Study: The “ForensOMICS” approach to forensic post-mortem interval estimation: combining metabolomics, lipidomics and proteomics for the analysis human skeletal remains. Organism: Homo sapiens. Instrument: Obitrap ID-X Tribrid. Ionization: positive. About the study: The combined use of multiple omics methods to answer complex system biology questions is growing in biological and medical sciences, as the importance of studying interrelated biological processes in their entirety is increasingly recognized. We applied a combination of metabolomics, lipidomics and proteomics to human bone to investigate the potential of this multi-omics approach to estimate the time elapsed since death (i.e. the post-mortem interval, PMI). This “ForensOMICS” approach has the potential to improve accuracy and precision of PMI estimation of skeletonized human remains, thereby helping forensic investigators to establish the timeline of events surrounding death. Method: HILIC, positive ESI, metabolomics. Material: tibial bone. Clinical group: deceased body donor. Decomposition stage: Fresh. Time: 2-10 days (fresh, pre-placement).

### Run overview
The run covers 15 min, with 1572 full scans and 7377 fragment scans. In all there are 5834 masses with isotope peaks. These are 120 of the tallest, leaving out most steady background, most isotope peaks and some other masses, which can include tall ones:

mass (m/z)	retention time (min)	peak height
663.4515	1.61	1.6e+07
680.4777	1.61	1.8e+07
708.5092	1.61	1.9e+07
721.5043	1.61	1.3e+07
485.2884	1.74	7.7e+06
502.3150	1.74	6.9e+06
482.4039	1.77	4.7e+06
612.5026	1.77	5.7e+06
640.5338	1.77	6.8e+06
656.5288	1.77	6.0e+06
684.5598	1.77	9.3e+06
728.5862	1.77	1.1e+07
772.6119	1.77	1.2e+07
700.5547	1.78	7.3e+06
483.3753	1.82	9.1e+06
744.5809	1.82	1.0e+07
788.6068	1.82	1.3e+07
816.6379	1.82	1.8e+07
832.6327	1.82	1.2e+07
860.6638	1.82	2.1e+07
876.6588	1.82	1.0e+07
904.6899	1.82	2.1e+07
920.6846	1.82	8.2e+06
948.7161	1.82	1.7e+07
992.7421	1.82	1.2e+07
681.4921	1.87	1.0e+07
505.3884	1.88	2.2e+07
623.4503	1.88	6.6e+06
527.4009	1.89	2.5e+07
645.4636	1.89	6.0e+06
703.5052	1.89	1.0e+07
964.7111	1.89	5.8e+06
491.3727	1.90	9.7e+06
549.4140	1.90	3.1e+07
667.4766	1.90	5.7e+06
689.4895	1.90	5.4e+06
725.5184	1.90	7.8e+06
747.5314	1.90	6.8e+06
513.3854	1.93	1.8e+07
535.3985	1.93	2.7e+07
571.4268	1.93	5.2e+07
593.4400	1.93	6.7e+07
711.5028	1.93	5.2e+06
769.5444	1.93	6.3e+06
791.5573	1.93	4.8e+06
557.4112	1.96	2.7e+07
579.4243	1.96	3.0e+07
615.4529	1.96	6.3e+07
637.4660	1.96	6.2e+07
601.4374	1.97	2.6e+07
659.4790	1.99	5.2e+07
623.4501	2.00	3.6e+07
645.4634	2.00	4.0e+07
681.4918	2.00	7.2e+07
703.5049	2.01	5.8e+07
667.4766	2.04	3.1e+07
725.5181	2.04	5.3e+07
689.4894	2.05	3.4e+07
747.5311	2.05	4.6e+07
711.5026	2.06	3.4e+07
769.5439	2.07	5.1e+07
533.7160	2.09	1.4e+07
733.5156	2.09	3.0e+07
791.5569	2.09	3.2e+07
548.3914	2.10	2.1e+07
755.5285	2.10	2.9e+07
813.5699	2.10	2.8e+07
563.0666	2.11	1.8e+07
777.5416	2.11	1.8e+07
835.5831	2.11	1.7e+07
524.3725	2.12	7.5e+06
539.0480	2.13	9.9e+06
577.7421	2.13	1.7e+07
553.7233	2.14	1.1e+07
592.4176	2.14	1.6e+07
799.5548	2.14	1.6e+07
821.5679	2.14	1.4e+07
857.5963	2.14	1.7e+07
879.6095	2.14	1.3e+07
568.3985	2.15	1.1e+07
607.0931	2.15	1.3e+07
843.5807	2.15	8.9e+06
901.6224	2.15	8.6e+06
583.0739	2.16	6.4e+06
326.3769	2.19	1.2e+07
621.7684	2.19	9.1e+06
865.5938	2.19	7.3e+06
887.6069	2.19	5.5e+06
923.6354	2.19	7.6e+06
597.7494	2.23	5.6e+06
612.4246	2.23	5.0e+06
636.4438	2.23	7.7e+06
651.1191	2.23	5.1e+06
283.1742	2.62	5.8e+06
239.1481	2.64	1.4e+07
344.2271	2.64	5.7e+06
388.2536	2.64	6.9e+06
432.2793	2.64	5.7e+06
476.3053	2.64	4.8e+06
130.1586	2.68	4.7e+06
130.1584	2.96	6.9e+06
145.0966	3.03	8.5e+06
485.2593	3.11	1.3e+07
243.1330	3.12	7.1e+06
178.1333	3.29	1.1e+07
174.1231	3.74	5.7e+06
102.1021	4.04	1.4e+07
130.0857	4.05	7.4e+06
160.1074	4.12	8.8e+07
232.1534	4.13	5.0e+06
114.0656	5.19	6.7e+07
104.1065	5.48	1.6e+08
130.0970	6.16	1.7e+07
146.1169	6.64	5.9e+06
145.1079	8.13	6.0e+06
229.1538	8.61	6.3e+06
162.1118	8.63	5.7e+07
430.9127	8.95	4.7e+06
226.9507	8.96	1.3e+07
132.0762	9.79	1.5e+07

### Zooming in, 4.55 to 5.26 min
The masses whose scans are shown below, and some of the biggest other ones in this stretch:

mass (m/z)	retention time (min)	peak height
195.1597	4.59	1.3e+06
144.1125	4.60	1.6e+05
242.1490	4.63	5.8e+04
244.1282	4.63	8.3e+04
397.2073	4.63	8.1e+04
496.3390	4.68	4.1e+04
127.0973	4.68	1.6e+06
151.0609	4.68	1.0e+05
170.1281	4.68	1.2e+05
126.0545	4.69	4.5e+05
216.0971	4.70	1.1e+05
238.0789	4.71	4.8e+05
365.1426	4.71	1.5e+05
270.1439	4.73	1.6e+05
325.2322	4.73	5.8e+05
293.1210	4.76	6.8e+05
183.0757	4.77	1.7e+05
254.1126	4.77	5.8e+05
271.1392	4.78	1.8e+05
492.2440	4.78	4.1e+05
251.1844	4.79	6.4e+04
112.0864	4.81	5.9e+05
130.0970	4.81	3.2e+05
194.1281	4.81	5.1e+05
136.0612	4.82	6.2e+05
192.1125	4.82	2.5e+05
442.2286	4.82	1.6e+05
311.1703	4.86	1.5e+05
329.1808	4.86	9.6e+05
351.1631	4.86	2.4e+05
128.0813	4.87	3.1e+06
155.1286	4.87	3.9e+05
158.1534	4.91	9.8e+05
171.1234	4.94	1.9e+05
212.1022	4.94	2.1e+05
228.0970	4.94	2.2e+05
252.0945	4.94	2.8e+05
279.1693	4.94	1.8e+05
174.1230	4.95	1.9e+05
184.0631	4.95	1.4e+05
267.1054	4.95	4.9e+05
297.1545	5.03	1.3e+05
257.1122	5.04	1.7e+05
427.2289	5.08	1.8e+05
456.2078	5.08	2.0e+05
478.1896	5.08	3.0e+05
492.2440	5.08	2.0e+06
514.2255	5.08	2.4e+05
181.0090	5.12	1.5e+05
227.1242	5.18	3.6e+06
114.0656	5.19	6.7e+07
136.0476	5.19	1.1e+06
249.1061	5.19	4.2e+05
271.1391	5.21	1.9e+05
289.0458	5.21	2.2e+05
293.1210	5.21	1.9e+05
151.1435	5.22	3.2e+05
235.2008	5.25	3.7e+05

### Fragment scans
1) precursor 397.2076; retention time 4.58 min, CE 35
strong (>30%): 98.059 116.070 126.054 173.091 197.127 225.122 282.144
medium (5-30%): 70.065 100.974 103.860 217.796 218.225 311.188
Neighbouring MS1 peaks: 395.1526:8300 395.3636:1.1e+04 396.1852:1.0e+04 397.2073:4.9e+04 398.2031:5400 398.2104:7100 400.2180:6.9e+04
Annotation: Ion C18H29N4O6+, likely [M+H]+ of C18H28N4O6; structure open. Likely class: Polypeptides.
Structure candidates for C18H28N4O6 [M+H]+, most likely first:
  CC(C)C(NC(=O)C1CCCN1C=O)C(=O)NCC(=O)N1CCCC1C(=O)O (in silico) (0.20)
  other (0.80)
Fragment ions:
  282.144: C13H20N3O4+
  225.122: C11H17N2O3+
  197.127: C10H17N2O2+
  173.091: C7H13N2O3+
  126.054: C6H8NO2+
  116.070: C5H10NO2+
  98.059: C5H8NO+
  70.065: C4H8N+

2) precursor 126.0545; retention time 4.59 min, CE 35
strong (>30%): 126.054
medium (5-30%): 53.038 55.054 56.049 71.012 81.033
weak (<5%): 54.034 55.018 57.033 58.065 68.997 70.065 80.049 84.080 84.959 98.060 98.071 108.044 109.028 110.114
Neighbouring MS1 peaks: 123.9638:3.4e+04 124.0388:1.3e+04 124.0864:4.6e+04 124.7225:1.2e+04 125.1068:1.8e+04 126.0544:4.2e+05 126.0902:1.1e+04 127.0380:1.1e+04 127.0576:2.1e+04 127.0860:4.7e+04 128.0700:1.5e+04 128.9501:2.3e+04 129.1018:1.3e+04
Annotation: Composition C6H8NO2+; not identified further.
Fragment ions:
  126.054: precursor
  109.028: C6H5O2+
  108.044: C6H6NO+
  98.060: C5H8NO+
  81.033: C5H5O+
  80.049: C5H6N+
  71.012: C3H3O2+
  70.065: C4H8N+
  68.997: C3HO2+
  57.033: C3H5O+
  56.049: C3H6N+
  55.054: C4H7+
  55.018: C3H3O+
  54.034: C3H4N+
  53.038: C4H5+

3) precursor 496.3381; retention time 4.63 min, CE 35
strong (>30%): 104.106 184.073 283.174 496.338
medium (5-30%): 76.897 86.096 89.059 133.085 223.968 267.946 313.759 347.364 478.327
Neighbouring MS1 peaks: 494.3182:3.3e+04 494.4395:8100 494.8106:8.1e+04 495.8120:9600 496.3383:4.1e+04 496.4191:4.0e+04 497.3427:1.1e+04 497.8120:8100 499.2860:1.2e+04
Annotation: Composition C24H51NO7P+; not identified further. Likely class: Glycerophospholipids.
Fragment ions:
  496.338: precursor
  478.327: C24H49NO6P+
  184.073: C5H15NO4P+
  104.106: C5H14NO+
  86.096: C5H12N+

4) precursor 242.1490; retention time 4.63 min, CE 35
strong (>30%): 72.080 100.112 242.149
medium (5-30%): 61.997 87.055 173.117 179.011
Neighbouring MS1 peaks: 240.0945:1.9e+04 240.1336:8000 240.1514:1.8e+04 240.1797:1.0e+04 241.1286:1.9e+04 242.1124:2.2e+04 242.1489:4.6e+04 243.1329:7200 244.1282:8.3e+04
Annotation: Ion C11H20N3O3+, likely [M+H]+ of C11H19N3O3; structure open. Likely class: Carboxylic acids and derivatives. This scan alone may not settle the call.
Fragment ions:
  242.149: precursor
  173.117: C9H17O3+
  100.112: C6H14N+
  87.055: C3H7N2O+
  72.080: C4H10N+

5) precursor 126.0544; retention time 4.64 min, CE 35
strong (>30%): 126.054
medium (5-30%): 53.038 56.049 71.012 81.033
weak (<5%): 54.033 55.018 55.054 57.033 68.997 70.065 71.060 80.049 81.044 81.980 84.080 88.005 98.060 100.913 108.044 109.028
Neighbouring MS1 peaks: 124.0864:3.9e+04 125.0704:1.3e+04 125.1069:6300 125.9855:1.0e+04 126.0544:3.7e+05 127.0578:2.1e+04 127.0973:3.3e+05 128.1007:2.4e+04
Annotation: Composition C6H8NO2+; not identified further.
Fragment ions:
  126.054: precursor
  109.028: C6H5O2+
  108.044: C6H6NO+
  98.060: C5H8NO+
  81.033: C5H5O+
  80.049: C5H6N+
  71.012: C3H3O2+
  70.065: C4H8N+
  68.997: C3HO2+
  57.033: C3H5O+
  56.049: C3H6N+
  55.054: C4H7+
  55.018: C3H3O+
  54.033: C3H4N+
  53.038: C4H5+

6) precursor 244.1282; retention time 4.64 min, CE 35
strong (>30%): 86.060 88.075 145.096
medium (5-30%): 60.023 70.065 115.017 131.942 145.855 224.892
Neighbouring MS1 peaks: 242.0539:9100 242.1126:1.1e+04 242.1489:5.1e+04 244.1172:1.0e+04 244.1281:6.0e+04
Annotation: Composition C10H18N3O4+; not identified further.
Structure candidates for C10H17N3O4 [M+H]+, most likely first:
  CC(=O)NCC(=O)NCC(=O)N1CCOCC1 (in silico) (0.14)
  other (0.86)
Fragment ions:
  145.096: C6H13N2O2+
  88.075: C4H10NO+
  86.060: C4H8NO+
  70.065: C4H8N+

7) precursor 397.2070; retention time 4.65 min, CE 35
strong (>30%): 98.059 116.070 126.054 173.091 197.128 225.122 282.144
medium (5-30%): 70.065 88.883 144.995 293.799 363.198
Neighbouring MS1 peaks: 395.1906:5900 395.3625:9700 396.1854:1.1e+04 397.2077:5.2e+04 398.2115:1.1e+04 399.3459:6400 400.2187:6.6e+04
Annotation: Ion C18H29N4O6+, likely [M+H]+ of C18H28N4O6; structure open. Likely class: Polypeptides.
Structure candidates for C18H28N4O6 [M+H]+, most likely first:
  CC(C)C(NC(=O)C1CCCN1C=O)C(=O)NCC(=O)N1CCCC1C(=O)O (in silico) (0.20)
  other (0.80)
Fragment ions:
  282.144: C13H20N3O4+
  225.122: C11H17N2O3+
  197.128: C10H17N2O2+
  173.091: C7H13N2O3+
  126.054: C6H8NO2+
  116.070: C5H10NO2+
  98.059: C5H8NO+
  70.065: C4H8N+

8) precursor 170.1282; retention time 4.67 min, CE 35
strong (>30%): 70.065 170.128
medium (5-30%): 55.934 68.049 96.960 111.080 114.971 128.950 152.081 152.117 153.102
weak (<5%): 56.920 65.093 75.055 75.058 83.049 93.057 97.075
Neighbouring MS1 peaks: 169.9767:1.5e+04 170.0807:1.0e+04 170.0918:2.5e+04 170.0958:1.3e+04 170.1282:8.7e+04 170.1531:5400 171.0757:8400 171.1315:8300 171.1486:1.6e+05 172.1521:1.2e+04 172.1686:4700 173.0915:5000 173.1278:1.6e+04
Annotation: Composition C8H16N3O+; not identified further.
Structure candidates for C8H15N3O [M+H]+, most likely first:
  CC(=O)CC1CCCN1C(=N)N (in silico) (0.13)
  other (0.87)
Fragment ions:
  170.128: precursor
  153.102: C8H13N2O+
  152.117: C8H14N3+
  111.080: C7H11O+
  97.075: C5H9N2+
  83.049: C5H7O+
  75.055: C2H7N2O+
  70.065: C4H8N+
  68.049: C4H6N+

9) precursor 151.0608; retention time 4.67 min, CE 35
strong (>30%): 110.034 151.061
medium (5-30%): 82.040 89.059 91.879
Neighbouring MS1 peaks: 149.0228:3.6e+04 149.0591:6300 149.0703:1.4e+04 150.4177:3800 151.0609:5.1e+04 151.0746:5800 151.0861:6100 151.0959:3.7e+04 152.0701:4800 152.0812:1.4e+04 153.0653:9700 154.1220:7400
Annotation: Composition C6H7N4O+; not identified further.
Fragment ions:
  151.061: precursor
  110.034: C4H4N3O+
  82.040: C3H4N3+

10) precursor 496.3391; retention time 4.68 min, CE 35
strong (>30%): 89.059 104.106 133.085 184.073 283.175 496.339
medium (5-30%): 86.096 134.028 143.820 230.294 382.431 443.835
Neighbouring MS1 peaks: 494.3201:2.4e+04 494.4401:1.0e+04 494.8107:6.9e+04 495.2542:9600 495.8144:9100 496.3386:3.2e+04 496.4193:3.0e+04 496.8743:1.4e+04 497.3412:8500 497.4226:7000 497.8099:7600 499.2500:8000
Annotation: Composition C24H51NO7P+; not identified further. Likely class: Glycerophospholipids.
Fragment ions:
  496.339: precursor
  184.073: C5H15NO4P+
  104.106: C5H14NO+
  86.096: C5H12N+

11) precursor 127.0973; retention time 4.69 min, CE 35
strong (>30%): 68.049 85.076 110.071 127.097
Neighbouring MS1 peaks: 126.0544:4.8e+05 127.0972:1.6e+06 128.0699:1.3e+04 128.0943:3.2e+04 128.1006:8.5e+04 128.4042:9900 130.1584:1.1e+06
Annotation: Ion C5H11N4+, likely [M+H]+ of C5H10N4; structure open. Likely class: Organonitrogen compounds.
Structure candidates for C5H10N4 [M+H]+, most likely first:
  2-(3-cyanopropyl)guanidine, N#CCCCN=C(N)N (0.49)
  5,6-dihydro-1H-pyridazine-2-carboximidamide, N=C(N)N1C=CCCN1 (0.04)
  other (0.47)
Fragment ions:
  127.097: precursor
  110.071: C5H8N3+
  85.076: C4H9N2+
  68.049: C4H6N+

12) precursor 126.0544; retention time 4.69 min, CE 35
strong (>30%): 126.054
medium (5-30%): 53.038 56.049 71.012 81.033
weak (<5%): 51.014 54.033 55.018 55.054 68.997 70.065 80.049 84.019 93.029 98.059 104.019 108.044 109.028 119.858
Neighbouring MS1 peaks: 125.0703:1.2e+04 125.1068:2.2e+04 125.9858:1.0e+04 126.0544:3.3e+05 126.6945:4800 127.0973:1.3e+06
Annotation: Composition C6H8NO2+; not identified further.
Fragment ions:
  126.054: precursor
  109.028: C6H5O2+
  108.044: C6H6NO+
  98.059: C5H8NO+
  81.033: C5H5O+
  80.049: C5H6N+
  71.012: C3H3O2+
  70.065: C4H8N+
  68.997: C3HO2+
  56.049: C3H6N+
  55.054: C4H7+
  55.018: C3H3O+
  54.033: C3H4N+
  53.038: C4H5+

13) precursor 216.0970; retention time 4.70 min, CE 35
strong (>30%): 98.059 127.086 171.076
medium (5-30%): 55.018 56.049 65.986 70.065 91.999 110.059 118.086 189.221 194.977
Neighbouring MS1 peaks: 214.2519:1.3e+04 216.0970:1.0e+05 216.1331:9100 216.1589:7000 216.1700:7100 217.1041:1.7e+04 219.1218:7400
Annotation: Ion C8H14N3O4+, likely [M+H]+ of C8H13N3O4; structure open.
Fragment ions:
  171.076: C7H11N2O3+
  127.086: C6H11N2O+
  118.086: C5H12NO2+
  110.059: C6H8NO+
  98.059: C5H8NO+
  70.065: C4H8N+
  56.049: C3H6N+
  55.018: C3H3O+

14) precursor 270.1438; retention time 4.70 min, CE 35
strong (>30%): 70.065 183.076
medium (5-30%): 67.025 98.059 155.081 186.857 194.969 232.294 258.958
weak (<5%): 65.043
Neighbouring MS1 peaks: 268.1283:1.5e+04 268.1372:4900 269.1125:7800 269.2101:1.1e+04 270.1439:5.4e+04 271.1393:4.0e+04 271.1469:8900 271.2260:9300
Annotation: Ion C12H20N3O4+, likely [M+H]+ of C12H19N3O4; structure open. Likely class: Carboxylic acids and derivatives.
Fragment ions:
  183.076: C8H11N2O3+
  155.081: C7H11N2O2+
  98.059: C5H8NO+
  70.065: C4H8N+

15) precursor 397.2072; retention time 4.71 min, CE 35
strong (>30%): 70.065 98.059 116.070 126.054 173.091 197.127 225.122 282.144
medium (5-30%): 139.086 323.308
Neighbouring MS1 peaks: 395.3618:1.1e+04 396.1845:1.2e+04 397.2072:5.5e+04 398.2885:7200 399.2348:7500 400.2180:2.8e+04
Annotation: Ion C18H29N4O6+, likely [M+H]+ of C18H28N4O6; structure open. Likely class: Polypeptides.
Structure candidates for C18H28N4O6 [M+H]+, most likely first:
  CC(C)C(NC(=O)C1CCCN1C=O)C(=O)NCC(=O)N1CCCC1C(=O)O (in silico) (0.20)
  other (0.80)
Fragment ions:
  282.144: C13H20N3O4+
  225.122: C11H17N2O3+
  197.127: C10H17N2O2+
  173.091: C7H13N2O3+
  139.086: C7H11N2O+
  126.054: C6H8NO2+
  116.070: C5H10NO2+
  98.059: C5H8NO+
  70.065: C4H8N+

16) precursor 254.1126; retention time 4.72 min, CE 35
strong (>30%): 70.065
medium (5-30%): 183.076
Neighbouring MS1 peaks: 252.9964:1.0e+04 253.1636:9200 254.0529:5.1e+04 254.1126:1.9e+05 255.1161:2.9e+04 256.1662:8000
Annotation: Composition C11H16N3O4+; not identified further. Likely class: Carboxylic acids and derivatives.
Fragment ions:
  183.076: C8H11N2O3+
  70.065: C4H8N+

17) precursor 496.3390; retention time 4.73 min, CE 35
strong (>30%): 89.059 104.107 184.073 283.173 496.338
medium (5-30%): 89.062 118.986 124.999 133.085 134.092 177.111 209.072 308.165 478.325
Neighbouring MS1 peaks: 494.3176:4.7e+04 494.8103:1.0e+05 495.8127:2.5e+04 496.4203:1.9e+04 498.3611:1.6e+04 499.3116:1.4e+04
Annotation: Fragments are those of a lysophosphatidylcholine. Mass fits LPC 16:0, C24H50NO7P, as [M+H]+.
Fragment ions:
  496.338: precursor
  478.325: C24H49NO6P+
  184.073: C5H15NO4P+
  124.999: C2H6O4P+
  104.107: C5H14NO+

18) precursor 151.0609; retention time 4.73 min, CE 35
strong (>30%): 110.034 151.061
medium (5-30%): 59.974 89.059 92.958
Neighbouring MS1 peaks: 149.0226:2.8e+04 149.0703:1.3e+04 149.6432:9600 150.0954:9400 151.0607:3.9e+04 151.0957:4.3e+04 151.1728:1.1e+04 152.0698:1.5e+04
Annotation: Composition C6H7N4O+; not identified further.
Fragment ions:
  151.061: precursor
  110.034: C4H4N3O+

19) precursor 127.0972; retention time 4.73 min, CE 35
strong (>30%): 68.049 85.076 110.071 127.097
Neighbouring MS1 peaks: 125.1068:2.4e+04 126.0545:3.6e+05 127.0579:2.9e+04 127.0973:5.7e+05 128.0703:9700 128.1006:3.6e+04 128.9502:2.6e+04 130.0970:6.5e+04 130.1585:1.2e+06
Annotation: Ion C5H11N4+, likely [M+H]+ of C5H10N4; structure open. Likely class: Organonitrogen compounds.
Structure candidates for C5H10N4 [M+H]+, most likely first:
  2-(3-cyanopropyl)guanidine, N#CCCCN=C(N)N (0.49)
  5,6-dihydro-1H-pyridazine-2-carboximidamide, N=C(N)N1C=CCCN1 (0.04)
  other (0.47)
Fragment ions:
  127.097: precursor
  110.071: C5H8N3+
  85.076: C4H9N2+
  68.049: C4H6N+

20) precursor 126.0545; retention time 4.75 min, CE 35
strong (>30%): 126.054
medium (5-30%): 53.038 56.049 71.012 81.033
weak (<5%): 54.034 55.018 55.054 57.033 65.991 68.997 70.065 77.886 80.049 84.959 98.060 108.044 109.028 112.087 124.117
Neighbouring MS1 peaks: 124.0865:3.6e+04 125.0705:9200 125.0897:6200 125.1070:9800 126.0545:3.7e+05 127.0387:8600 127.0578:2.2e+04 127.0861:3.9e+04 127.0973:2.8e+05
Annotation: Composition C6H8NO2+; not identified further.
Fragment ions:
  126.054: precursor
  109.028: C6H5O2+
  108.044: C6H6NO+
  98.060: C5H8NO+
  81.033: C5H5O+
  80.049: C5H6N+
  71.012: C3H3O2+
  70.065: C4H8N+
  68.997: C3HO2+
  57.033: C3H5O+
  56.049: C3H6N+
  55.054: C4H7+
  55.018: C3H3O+
  54.034: C3H4N+
  53.038: C4H5+

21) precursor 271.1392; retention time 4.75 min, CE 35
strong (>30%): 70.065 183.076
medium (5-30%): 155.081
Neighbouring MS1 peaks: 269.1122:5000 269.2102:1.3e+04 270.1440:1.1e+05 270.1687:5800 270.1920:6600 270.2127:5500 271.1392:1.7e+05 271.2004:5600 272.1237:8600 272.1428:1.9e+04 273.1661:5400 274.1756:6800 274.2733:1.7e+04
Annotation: Ion C11H19N4O4+, likely [M+H]+ of C11H18N4O4; structure open. Likely class: Carboxylic acids and derivatives.
Structure candidates for C11H18N4O4 [M+H]+, most likely first:
  CC(NC(=O)C1CCCN1C(=O)CNC=O)C(N)=O (in silico) (0.11)
  CC(NC(=O)CNC(=O)C1CCCN1C=O)C(N)=O (in silico) (0.08)
  other (0.81)
Fragment ions:
  183.076: C8H11N2O3+
  155.081: C7H11N2O2+
  70.065: C4H8N+

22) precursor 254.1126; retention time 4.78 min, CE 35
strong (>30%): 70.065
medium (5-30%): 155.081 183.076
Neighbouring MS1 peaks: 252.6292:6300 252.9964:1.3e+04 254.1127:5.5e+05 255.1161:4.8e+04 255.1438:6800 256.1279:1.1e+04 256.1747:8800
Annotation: Composition C11H16N3O4+; not identified further. Likely class: Carboxylic acids and derivatives.
Fragment ions:
  183.076: C8H11N2O3+
  155.081: C7H11N2O2+
  70.065: C4H8N+

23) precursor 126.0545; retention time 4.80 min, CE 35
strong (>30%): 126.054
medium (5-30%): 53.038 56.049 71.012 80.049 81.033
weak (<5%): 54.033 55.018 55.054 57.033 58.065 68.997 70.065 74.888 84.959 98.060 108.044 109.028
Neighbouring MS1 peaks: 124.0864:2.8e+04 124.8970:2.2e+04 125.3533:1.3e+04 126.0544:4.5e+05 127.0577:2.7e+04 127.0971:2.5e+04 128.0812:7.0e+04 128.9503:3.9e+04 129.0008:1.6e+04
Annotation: Composition C6H8NO2+; not identified further.
Fragment ions:
  126.054: precursor
  109.028: C6H5O2+
  108.044: C6H6NO+
  98.060: C5H8NO+
  81.033: C5H5O+
  80.049: C5H6N+
  71.012: C3H3O2+
  70.065: C4H8N+
  68.997: C3HO2+
  57.033: C3H5O+
  56.049: C3H6N+
  55.054: C4H7+
  55.018: C3H3O+
  54.033: C3H4N+
  53.038: C4H5+

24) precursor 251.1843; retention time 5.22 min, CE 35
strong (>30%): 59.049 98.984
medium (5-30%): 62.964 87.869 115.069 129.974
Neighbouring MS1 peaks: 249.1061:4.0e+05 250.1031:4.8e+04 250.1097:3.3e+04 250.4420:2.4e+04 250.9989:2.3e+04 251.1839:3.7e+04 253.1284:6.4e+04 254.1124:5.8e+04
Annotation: Ion formula probably C12H27O5+. This scan alone may not settle the call. Much of the strong signal is not assigned to this ion.

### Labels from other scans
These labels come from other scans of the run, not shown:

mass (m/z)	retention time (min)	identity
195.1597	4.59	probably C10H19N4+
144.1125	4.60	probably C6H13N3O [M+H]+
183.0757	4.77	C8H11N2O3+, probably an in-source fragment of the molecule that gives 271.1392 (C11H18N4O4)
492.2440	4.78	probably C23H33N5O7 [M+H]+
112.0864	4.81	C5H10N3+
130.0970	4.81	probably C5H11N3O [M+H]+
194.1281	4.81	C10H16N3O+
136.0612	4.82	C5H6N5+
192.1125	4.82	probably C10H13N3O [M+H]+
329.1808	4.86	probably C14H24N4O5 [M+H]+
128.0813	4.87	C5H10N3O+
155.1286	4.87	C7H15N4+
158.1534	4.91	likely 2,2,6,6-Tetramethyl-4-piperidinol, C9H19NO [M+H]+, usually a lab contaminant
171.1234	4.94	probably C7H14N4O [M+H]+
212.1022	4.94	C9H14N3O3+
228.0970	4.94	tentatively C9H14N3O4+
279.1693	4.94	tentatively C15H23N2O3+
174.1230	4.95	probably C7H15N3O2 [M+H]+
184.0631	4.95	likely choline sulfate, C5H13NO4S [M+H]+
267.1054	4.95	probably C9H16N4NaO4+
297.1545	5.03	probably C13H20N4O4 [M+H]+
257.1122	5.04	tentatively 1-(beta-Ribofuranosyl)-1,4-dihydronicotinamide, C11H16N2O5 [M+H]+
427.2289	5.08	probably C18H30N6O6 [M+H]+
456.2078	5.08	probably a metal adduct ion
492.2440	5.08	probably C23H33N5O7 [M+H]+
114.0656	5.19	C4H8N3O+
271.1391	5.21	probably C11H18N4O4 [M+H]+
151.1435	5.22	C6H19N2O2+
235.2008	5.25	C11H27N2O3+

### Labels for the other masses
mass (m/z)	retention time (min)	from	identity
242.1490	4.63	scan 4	probably C11H19N3O3 [M+H]+
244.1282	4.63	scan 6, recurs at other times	C10H18N3O4+ (perhaps background, or a peak's tail)
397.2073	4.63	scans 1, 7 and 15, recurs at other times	probably C18H28N4O6 [M+H]+ (perhaps background, or a peak's tail)
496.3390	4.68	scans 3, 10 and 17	LPC 16:0, C24H50NO7P [M+H]+
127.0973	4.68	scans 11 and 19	probably C5H10N4 [M+H]+
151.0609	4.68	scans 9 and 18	C6H7N4O+
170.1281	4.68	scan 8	C8H16N3O+
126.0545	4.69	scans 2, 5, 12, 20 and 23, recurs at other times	C6H8NO2+ (perhaps background, or a peak's tail)
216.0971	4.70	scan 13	probably C8H13N3O4 [M+H]+
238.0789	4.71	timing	probably [M+Na]+ of the molecule that gives 216.0971 (C8H13N3O4)
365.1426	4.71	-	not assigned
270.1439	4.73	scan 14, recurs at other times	probably C12H19N3O4 [M+H]+ (perhaps background, or a peak's tail)
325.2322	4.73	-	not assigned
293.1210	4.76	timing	probably [M+Na]+ of the molecule that gives 271.1392 (C11H18N4O4)
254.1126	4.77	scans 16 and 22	C11H16N3O4+
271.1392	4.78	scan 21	probably C11H18N4O4 [M+H]+
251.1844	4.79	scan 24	tentatively C12H27O5+ (the spectrum may be mixed)
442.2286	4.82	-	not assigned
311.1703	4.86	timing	probably [M+H-H2O]+ of the molecule that gives 329.1808 (C14H24N4O5)
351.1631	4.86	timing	probably [M+Na]+ of the molecule that gives 329.1808 (C14H24N4O5)
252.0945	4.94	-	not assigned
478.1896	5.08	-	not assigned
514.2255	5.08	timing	probably [M+Na]+ of the molecule that gives 492.2440 (C23H33N5O7)
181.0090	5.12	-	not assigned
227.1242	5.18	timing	probably [2M+H]+ of the molecule that gives 114.0656 (C4H7N3O)
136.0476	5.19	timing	probably [M+Na]+ of the molecule that gives 114.0656 (C4H7N3O)
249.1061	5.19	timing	probably [2M+Na]+ of the molecule that gives 114.0656 (C4H7N3O)
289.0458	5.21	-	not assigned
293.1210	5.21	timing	probably [M+Na]+ of the molecule that gives 271.1391 (C11H18N4O4)

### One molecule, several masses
- At 4.70 min, 2 masses probably come from one molecule, C8H13N3O4: 216.0971 [M+H]+ and 238.0789 [M+Na]+.
- At 4.78 min, 3 masses probably come from one molecule, C11H18N4O4: 271.1392 [M+H]+, 293.1210 [M+Na]+ and 183.0757 fragment.
- At 4.86 min, 3 masses probably come from one molecule, C14H24N4O5: 329.1808 [M+H]+, 351.1631 [M+Na]+ and 311.1703 [M+H-H2O]+.
- At 5.08 min, 2 masses probably come from one molecule, C23H33N5O7: 492.2440 [M+H]+ and 514.2255 [M+Na]+.
- At 5.19 min, 4 masses probably come from one molecule, C4H7N3O: 114.0656 [M+H]+, 136.0476 [M+Na]+, 227.1242 [2M+H]+ and 249.1061 [2M+Na]+.
- At 5.21 min, 2 masses probably come from one molecule, C11H18N4O4: 271.1391 [M+H]+ and 293.1210 [M+Na]+.